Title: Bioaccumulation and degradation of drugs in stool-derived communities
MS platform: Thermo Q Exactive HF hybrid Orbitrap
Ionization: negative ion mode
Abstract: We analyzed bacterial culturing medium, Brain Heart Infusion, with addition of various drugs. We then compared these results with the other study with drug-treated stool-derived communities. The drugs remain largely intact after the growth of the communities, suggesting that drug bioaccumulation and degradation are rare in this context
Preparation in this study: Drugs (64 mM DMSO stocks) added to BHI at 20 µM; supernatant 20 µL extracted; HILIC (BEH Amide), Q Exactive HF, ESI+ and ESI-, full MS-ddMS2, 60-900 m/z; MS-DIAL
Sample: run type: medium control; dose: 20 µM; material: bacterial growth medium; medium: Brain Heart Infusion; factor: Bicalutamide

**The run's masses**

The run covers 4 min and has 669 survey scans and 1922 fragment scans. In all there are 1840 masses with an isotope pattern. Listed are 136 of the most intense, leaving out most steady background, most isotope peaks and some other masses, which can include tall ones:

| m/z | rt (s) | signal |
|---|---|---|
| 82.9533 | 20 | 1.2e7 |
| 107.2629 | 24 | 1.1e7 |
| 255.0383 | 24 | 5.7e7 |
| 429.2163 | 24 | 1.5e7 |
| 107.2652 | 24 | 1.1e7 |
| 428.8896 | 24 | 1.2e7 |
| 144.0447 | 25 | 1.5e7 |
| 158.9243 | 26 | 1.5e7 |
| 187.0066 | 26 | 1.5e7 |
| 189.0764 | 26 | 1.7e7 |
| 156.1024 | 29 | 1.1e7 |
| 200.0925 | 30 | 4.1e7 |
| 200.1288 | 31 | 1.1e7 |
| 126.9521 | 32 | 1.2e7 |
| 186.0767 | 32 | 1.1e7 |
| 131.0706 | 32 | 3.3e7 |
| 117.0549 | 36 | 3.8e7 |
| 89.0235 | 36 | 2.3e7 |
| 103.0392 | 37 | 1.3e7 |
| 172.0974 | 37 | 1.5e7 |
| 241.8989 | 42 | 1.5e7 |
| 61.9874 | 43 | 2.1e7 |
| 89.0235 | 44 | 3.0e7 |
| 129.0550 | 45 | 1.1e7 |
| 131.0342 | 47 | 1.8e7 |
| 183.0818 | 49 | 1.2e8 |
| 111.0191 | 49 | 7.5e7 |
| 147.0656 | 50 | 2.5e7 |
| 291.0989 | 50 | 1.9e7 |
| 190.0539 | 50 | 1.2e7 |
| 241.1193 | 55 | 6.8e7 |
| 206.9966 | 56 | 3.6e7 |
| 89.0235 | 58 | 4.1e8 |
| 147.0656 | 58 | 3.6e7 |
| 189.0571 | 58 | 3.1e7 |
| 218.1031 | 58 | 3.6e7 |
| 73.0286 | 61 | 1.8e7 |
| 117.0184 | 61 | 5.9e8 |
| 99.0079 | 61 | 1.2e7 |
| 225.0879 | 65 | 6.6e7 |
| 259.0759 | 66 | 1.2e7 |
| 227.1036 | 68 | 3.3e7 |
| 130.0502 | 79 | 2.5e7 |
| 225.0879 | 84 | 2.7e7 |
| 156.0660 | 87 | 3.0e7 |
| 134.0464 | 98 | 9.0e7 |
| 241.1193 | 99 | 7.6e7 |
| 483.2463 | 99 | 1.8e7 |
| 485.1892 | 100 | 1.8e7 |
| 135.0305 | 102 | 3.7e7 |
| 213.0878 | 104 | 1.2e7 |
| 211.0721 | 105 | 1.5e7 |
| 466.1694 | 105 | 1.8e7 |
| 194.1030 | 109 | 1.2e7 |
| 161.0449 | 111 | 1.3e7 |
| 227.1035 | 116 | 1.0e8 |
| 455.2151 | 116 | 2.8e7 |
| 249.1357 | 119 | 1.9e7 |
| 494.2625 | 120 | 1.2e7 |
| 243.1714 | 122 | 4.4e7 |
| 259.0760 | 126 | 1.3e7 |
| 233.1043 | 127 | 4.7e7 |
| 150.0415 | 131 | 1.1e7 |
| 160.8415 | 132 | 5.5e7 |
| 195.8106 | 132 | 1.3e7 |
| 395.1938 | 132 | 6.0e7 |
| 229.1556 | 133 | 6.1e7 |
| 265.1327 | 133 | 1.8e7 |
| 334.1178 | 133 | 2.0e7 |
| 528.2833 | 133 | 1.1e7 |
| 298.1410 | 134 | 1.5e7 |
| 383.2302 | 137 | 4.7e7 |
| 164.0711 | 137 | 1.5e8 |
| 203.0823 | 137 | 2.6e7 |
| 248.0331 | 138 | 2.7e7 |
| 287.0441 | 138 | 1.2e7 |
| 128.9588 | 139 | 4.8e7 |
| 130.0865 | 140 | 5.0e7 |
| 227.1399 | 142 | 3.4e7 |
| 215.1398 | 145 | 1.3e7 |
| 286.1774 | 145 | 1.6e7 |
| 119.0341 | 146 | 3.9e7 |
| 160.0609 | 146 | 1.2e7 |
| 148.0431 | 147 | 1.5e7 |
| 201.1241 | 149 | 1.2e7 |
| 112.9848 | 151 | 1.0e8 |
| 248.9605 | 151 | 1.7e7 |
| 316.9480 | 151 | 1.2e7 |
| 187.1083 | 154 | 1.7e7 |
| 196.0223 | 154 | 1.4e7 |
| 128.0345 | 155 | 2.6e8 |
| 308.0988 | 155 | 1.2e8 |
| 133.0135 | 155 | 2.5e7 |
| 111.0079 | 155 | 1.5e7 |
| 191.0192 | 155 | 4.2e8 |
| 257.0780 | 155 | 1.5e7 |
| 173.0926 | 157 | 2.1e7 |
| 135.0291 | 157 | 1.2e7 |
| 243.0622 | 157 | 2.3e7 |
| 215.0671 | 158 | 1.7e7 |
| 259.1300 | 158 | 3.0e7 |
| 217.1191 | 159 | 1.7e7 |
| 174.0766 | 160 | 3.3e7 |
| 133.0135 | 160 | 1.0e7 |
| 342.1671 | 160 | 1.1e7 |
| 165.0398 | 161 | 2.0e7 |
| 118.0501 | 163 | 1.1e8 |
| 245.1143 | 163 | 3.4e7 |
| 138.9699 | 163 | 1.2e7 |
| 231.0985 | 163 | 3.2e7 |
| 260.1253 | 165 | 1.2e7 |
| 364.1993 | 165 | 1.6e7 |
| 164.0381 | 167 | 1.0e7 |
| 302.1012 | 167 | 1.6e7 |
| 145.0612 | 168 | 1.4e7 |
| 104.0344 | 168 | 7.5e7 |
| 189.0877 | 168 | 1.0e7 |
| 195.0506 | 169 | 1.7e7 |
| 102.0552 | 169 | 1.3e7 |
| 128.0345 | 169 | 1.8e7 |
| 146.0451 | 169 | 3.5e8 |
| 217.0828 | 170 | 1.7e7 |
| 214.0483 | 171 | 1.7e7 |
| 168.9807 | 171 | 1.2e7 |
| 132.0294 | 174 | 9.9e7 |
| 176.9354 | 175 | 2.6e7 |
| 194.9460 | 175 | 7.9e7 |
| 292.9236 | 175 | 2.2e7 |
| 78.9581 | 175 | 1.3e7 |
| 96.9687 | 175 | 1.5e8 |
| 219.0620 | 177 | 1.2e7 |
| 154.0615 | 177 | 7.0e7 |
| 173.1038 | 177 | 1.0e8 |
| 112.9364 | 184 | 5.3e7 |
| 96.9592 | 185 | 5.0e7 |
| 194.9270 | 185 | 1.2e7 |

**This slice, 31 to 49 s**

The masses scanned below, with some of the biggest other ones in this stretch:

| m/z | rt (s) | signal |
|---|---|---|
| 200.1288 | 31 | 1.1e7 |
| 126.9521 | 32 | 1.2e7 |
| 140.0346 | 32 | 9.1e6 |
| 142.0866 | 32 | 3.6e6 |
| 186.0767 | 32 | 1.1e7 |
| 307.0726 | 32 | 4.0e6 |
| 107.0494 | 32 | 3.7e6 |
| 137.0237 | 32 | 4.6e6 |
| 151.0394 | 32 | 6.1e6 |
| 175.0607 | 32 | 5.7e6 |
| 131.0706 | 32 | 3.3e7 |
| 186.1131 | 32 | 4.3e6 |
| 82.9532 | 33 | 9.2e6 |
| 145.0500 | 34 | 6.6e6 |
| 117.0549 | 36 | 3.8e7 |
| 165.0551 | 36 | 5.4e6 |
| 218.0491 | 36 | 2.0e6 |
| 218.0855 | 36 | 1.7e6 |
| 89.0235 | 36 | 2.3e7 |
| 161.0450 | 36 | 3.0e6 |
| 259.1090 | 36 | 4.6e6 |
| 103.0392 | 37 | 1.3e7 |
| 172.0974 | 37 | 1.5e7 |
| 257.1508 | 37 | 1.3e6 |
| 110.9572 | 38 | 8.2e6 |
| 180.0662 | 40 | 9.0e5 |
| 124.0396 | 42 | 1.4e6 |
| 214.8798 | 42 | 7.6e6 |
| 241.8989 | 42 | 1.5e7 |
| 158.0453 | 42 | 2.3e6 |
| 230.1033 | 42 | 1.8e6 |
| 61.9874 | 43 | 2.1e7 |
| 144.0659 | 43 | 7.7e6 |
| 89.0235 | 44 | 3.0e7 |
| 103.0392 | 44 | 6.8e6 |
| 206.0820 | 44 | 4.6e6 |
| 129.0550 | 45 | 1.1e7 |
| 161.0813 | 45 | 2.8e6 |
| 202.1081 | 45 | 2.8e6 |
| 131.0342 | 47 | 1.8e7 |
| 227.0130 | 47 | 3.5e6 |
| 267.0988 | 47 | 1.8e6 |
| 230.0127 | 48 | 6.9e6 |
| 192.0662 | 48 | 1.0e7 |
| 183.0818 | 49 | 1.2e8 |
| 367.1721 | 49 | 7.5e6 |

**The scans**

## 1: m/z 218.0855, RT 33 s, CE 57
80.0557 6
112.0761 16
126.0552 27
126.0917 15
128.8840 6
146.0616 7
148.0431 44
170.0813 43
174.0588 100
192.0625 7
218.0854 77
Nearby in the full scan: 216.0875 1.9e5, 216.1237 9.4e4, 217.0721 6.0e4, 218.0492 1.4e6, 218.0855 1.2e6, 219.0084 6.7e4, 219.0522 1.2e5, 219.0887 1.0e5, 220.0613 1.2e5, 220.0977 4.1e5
Ion C9H16NO3S-, likely [M-H]- of C9H17NO3S; structure open. Class: Carboxylic acids and derivatives.
Assigned peaks: 218.0854: C9H16NO3S- precursor; 174.0588: C7H12NO2S- (loss of C2H4O); 170.0813: C8H12NO3- (loss of CH4S); 148.0431: C5H10NO2S- (loss of C4H6O); 146.0616: C9H8NO-; 126.0917: C7H12NO- (loss of C2H4O2S); 126.0552: C6H8NO2- (loss of C3H8OS); 112.0761: C6H10NO- (loss of C3H6O2S)
Chance of each structure for C9H17NO3S [M-H]-: Met-C4:0, CCCC(=O)NC(CCSC)C(=O)O 0.44; 2-(2-methylpropanoylamino)-4-methylsulfanylbutanoic acid, CSCCC(NC(=O)C(C)C)C(=O)O (in silico) 0.05; CSCCC(NC(C)CC=O)C(=O)O (in silico) 0.04; something else 0.47

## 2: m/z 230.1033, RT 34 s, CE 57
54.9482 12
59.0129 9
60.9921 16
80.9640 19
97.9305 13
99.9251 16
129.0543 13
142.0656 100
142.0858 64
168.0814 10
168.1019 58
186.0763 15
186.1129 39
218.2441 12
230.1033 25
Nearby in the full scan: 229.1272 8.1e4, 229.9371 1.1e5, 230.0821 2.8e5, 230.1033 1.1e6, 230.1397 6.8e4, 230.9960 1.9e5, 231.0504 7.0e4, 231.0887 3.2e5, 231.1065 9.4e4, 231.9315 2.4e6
Ion C10H16NO5-, likely [M-H]- of C10H17NO5; structure open. Class: Carboxylic acids and derivatives.
Assigned peaks: 230.1033: C10H16NO5- precursor; 186.1129: C9H16NO3- (loss of CO2); 186.0763: C8H12NO4- (loss of C2H4O); 168.1019: C9H14NO2- (loss of CH2O3); 142.0858: C7H12NO2- (loss of C3H4O3); 129.0543: C6H9O3- (loss of C4H7NO2); 60.9921: CHO3- (loss of C9H15NO2); 59.0129: C2H3O2- (loss of C8H13NO3)

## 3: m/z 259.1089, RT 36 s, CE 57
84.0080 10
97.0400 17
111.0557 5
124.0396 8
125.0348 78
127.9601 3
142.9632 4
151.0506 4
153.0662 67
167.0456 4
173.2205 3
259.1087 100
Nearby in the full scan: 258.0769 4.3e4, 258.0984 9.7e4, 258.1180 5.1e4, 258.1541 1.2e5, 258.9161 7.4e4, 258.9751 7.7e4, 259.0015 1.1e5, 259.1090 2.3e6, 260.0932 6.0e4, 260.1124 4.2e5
[M-H]- of cyclo(tyrosyl-prolyl) (C14H16N2O3); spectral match. C1CCN2C(=O)C(Cc3ccc(O)cc3)N=C(O)C12. (Carboxylic acids and derivatives).
Assigned peaks: 259.1087: C14H15N2O3- precursor; 153.0662: C7H9N2O2- (loss of C7H6O); 125.0348: C5H5N2O2- (loss of C9H10O); 124.0396: C6H6NO2- (loss of C8H9NO); 97.0400: C4H5N2O- (loss of C10H10O2); 84.0080: C3H2NO2- (loss of C11H13NO)

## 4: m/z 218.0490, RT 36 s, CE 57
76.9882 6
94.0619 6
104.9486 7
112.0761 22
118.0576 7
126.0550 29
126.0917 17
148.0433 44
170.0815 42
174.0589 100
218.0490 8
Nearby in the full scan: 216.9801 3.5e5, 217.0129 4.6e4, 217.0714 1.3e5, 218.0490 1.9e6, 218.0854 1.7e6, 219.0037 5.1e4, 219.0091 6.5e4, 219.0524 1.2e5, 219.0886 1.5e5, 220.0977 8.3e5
Ion C8H12NO4S-, likely [M-H]- of C8H13NO4S; structure open. Class: Carboxylic acids and derivatives.
Assigned peaks: 218.0490: C8H12NO4S- precursor; 174.0589: C7H12NO2S- (loss of CO2); 170.0815: C8H12NO3- (loss of OS); 148.0433: C5H10NO2S- (loss of C3H2O2); 126.0917: C7H12NO- (loss of CO3S); 126.0550: C6H8NO2- (loss of C2H4O2S); 112.0761: C6H10NO- (loss of C2H2O3S)
Chance of each structure for C8H13NO4S [M-H]-: CSCCC(NC(=O)C(C)=O)C(=O)O (in silico) 0.21; something else 0.79

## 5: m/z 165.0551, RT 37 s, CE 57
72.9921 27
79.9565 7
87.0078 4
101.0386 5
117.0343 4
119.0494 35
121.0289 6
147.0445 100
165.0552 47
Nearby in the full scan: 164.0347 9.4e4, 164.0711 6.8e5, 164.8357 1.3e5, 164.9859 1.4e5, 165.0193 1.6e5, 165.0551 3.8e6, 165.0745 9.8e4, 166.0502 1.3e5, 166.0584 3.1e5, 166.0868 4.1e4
C9H10O3, seen as [M-H]-. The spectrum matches 3-phenyllactic acid, O=C(O)C(O)Cc1ccccc1 (MSI level 2). Alternative with the same formula: Tropic acid (O=C(O)C(CO)c1ccccc1). Compound class: Phenylpropanoic acids.
Assigned peaks: 165.0552: C9H9O3- precursor; 147.0445: C9H7O2- (loss of H2O); 119.0494: C8H7O- (loss of CH2O2); 117.0343: C8H5O- (loss of CH4O2); 101.0386: C8H5- (loss of CH2O2 + H2O); 72.9921: C2HO3- (loss of C7H8)

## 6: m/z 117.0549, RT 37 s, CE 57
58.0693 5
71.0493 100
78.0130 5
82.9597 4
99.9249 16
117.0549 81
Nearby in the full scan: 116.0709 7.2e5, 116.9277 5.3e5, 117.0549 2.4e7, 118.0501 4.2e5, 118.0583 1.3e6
Composition C5H9O3-; not identified further.
Assigned peaks: 117.0549: C5H9O3- precursor; 71.0493: C4H7O- (loss of CH2O2)

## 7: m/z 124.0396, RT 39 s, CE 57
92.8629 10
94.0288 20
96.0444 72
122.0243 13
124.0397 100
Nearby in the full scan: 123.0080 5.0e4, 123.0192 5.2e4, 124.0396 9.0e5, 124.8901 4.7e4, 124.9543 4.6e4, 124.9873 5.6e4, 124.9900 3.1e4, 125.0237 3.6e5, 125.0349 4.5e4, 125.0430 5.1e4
Composition C6H6NO2-; not identified further. Possibly formed in the source.
Assigned peaks: 124.0397: C6H6NO2- precursor; 96.0444: C5H6NO- (loss of CO); 94.0288: C5H4NO- (loss of CH2O)

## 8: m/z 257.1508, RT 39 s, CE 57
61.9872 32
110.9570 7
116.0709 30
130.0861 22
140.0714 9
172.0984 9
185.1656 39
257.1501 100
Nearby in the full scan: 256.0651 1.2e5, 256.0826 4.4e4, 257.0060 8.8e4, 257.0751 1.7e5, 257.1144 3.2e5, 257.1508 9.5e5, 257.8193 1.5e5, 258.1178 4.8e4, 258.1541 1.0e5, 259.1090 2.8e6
Composition C12H21N2O4-; not identified further. Class: Carboxylic acids and derivatives.
Assigned peaks: 257.1501: C12H21N2O4- precursor; 185.1656: C10H21N2O- (loss of C2O3); 172.0984: C8H14NO3- (loss of C4H7NO); 140.0714: C7H10NO2- (loss of C5H11NO2); 130.0861: C6H12NO2- (loss of C6H9NO2); 116.0709: C5H10NO2- (loss of C7H11NO2)

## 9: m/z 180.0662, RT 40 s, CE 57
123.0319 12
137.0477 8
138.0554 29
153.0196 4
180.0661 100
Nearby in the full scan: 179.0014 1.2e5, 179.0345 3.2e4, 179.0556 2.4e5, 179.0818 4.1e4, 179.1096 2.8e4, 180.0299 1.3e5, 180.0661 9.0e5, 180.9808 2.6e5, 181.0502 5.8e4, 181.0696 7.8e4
Ion C9H10NO3-, likely [M-H]- of C9H11NO3; structure open.
Assigned peaks: 180.0661: C9H10NO3- precursor; 138.0554: C7H8NO2- (loss of C2H2O)

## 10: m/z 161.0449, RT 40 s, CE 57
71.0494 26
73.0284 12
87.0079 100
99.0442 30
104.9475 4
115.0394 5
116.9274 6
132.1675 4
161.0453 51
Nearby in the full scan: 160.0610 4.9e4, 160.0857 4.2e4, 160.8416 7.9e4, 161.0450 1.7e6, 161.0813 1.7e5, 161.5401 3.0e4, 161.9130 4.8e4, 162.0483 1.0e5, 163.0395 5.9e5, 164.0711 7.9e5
Composition C6H9O5-; not identified further.
Assigned peaks: 161.0453: C6H9O5- precursor; 115.0394: C5H7O3- (loss of CH2O2); 99.0442: C5H7O2- (loss of CH2O3); 87.0079: C3H3O3- (loss of C3H6O2); 73.0284: C3H5O2- (loss of C3H4O3); 71.0494: C4H7O- (loss of C2H2O4)

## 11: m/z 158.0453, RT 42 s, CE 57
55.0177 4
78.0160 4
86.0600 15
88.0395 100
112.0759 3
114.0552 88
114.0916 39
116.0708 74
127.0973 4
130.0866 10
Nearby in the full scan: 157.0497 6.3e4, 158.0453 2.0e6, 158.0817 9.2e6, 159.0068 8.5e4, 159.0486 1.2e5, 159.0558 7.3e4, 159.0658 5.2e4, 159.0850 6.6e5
Ion C6H8NO4-, likely [M-H]- of C6H9NO4; structure open.
Assigned peaks: 114.0552: C5H8NO2- (loss of CO2); 88.0395: C3H6NO2- (loss of C3H2O2); 86.0600: C4H8NO- (loss of C2O3); 55.0177: C3H3O- (loss of C3H5NO3)
Chance of each structure for C6H9NO4 [M-H]-: 2-(2-oxopropanoylamino)propanoic acid, CC(=O)C(=O)NC(C)C(=O)O 0.33; something else 0.67

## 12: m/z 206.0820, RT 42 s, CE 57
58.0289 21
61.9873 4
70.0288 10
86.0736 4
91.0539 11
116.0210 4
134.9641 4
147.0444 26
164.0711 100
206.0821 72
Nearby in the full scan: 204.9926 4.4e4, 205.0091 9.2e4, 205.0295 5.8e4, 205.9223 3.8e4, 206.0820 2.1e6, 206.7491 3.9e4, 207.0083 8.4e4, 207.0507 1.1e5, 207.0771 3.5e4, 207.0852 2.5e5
[M-H]-, C11H13NO3, CC(=O)NC(Cc1ccccc1)C(=O)O, N-acetylphenylalanine [level 2]. Belongs to Organic acids and derivatives / Carboxylic acids and derivatives.
Assigned peaks: 206.0821: C11H12NO3- precursor; 164.0711: C9H10NO2- (loss of C2H2O); 147.0444: C9H7O2- (loss of C2H5NO); 91.0539: C7H7- (loss of C4H5NO3); 70.0288: C3H4NO- (loss of C8H8O2); 58.0289: C2H4NO- (loss of C9H8O2)

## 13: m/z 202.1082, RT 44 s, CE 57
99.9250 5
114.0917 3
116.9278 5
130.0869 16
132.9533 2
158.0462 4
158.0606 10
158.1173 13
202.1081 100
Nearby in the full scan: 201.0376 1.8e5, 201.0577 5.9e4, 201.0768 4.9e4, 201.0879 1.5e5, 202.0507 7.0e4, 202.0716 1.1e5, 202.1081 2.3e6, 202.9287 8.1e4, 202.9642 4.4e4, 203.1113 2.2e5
Ion C9H16NO4-, likely [M-H]- of C9H17NO4; structure open. Class: Carboxylic acids and derivatives.
Assigned peaks: 202.1081: C9H16NO4- precursor; 158.1173: C8H16NO2- (loss of CO2); 158.0462: C6H8NO4- (loss of C3H8); 130.0869: C6H12NO2- (loss of C3H4O2); 114.0917: C6H12NO- (loss of C3H4O3)

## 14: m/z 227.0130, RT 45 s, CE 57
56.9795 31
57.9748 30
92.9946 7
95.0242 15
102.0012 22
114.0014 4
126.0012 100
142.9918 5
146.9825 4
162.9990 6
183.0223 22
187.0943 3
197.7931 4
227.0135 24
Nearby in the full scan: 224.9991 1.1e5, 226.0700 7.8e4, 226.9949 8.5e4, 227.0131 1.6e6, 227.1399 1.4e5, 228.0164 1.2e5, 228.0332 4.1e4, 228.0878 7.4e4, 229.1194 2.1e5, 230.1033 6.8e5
Ion C8H7N2O4S-, likely [M-H]- of C8H8N2O4S; structure open.
Assigned peaks: 227.0135: C8H7N2O4S- precursor; 183.0223: C7H7N2O2S- (loss of CO2); 142.9918: C4H3N2O2S- (loss of C4H4O2); 126.0012: C5H4NOS- (loss of C3H3NO3); 114.0014: C4H4NOS- (loss of C4H3NO3); 102.0012: C3H4NOS- (loss of C5H3NO3); 95.0242: C4H3N2O- (loss of C4H4O3S); 57.9748: CNS- (loss of C7H7NO4); 56.9795: C2HS- (loss of C6H6N2O4)

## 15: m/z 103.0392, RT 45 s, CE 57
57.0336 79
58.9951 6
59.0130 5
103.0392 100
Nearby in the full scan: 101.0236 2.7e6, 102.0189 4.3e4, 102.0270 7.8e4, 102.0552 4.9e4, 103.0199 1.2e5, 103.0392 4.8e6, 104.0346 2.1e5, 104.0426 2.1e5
Composition C4H7O3-; not identified further.
Assigned peaks: 103.0392: C4H7O3- precursor; 59.0130: C2H3O2- (loss of C2H4O); 57.0336: C3H5O- (loss of CH2O2)

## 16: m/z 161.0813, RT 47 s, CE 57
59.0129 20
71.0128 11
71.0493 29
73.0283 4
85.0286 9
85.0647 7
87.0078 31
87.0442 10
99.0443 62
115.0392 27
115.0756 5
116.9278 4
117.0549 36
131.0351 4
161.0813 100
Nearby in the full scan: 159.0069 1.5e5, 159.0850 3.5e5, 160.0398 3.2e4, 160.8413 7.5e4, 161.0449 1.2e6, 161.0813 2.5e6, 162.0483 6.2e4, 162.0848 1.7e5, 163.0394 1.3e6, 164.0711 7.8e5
Composition C7H13O4-; not identified further.
Assigned peaks: 161.0813: C7H13O4- precursor; 131.0351: C5H7O4- (loss of C2H6); 117.0549: C5H9O3- (loss of C2H4O); 115.0756: C6H11O2- (loss of CH2O2); 115.0392: C5H7O3- (loss of C2H6O); 99.0443: C5H7O2- (loss of C2H6O2); 87.0442: C4H7O2- (loss of C3H6O2); 87.0078: C3H3O3- (loss of C4H10O); 85.0647: C5H9O- (loss of C2H4O3); 85.0286: C4H5O2- (loss of C3H8O2); 73.0283: C3H5O2- (loss of C4H8O2); 71.0493: C4H7O- (loss of C3H6O3); 71.0128: C3H3O2- (loss of C4H10O2); 59.0129: C2H3O2- (loss of C5H10O2)

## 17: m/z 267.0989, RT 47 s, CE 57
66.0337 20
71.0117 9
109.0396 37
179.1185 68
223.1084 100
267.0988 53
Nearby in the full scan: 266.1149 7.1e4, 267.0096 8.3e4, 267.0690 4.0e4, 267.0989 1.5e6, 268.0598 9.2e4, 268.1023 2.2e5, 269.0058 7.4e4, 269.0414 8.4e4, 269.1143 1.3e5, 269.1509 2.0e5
Composition C12H15N2O5-; not identified further. Class: Carboxylic acids and derivatives.
Assigned peaks: 267.0988: C12H15N2O5- precursor; 223.1084: C11H15N2O3- (loss of CO2); 179.1185: C10H15N2O- (loss of C2O4); 109.0396: C5H5N2O- (loss of C7H10O4); 66.0337: C4H4N-

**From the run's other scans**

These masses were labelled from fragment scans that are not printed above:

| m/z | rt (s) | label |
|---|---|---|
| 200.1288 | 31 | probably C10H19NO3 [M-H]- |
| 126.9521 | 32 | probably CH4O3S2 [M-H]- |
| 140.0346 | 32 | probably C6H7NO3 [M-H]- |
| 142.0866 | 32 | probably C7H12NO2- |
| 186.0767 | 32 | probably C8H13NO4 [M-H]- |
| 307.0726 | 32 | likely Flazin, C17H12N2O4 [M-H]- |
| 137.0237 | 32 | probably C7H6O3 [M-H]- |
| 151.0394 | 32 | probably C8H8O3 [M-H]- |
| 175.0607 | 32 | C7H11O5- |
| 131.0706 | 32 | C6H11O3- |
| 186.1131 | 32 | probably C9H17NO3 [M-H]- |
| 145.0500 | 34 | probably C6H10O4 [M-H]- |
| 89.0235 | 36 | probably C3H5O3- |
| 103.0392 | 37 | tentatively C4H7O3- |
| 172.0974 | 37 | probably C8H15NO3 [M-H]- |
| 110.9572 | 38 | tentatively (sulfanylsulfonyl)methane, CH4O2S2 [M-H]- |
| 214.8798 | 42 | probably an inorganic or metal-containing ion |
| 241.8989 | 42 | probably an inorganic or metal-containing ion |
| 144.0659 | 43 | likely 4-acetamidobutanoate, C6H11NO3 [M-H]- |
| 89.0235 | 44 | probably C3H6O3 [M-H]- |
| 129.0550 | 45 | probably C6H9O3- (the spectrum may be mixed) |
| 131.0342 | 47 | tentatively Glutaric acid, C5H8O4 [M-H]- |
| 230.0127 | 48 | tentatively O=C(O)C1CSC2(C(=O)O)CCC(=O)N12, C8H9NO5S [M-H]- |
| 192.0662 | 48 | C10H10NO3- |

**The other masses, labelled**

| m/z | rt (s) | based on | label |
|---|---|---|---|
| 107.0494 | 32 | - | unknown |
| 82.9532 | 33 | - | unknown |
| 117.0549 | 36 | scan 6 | C5H9O3- |
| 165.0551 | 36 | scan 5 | putatively 3-phenyllactic acid or an isomer, C9H10O3 [M-H]- |
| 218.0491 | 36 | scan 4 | probably C8H13NO4S [M-H]- |
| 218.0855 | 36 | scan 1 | probably C9H17NO3S [M-H]- |
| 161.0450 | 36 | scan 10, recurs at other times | C6H9O5- (perhaps background, or a peak's tail) |
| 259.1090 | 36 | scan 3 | putatively cyclo(tyrosyl-prolyl), C14H16N2O3 [M-H]- |
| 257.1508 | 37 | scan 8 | C12H21N2O4- |
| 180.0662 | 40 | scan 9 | probably C9H11NO3 [M-H]- |
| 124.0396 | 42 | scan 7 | C6H6NO2- |
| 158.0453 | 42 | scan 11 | probably C6H9NO4 [M-H]- |
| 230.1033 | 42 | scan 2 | probably C10H17NO5 [M-H]- |
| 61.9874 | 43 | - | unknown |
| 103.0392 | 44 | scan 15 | C4H7O3- |
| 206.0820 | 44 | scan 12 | putatively N-acetylphenylalanine, C11H13NO3 [M-H]- |
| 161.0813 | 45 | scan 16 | C7H13O4- |
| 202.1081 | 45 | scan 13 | probably C9H17NO4 [M-H]- |
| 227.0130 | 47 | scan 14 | probably C8H8N2O4S [M-H]- |
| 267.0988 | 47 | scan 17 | C12H15N2O5- |
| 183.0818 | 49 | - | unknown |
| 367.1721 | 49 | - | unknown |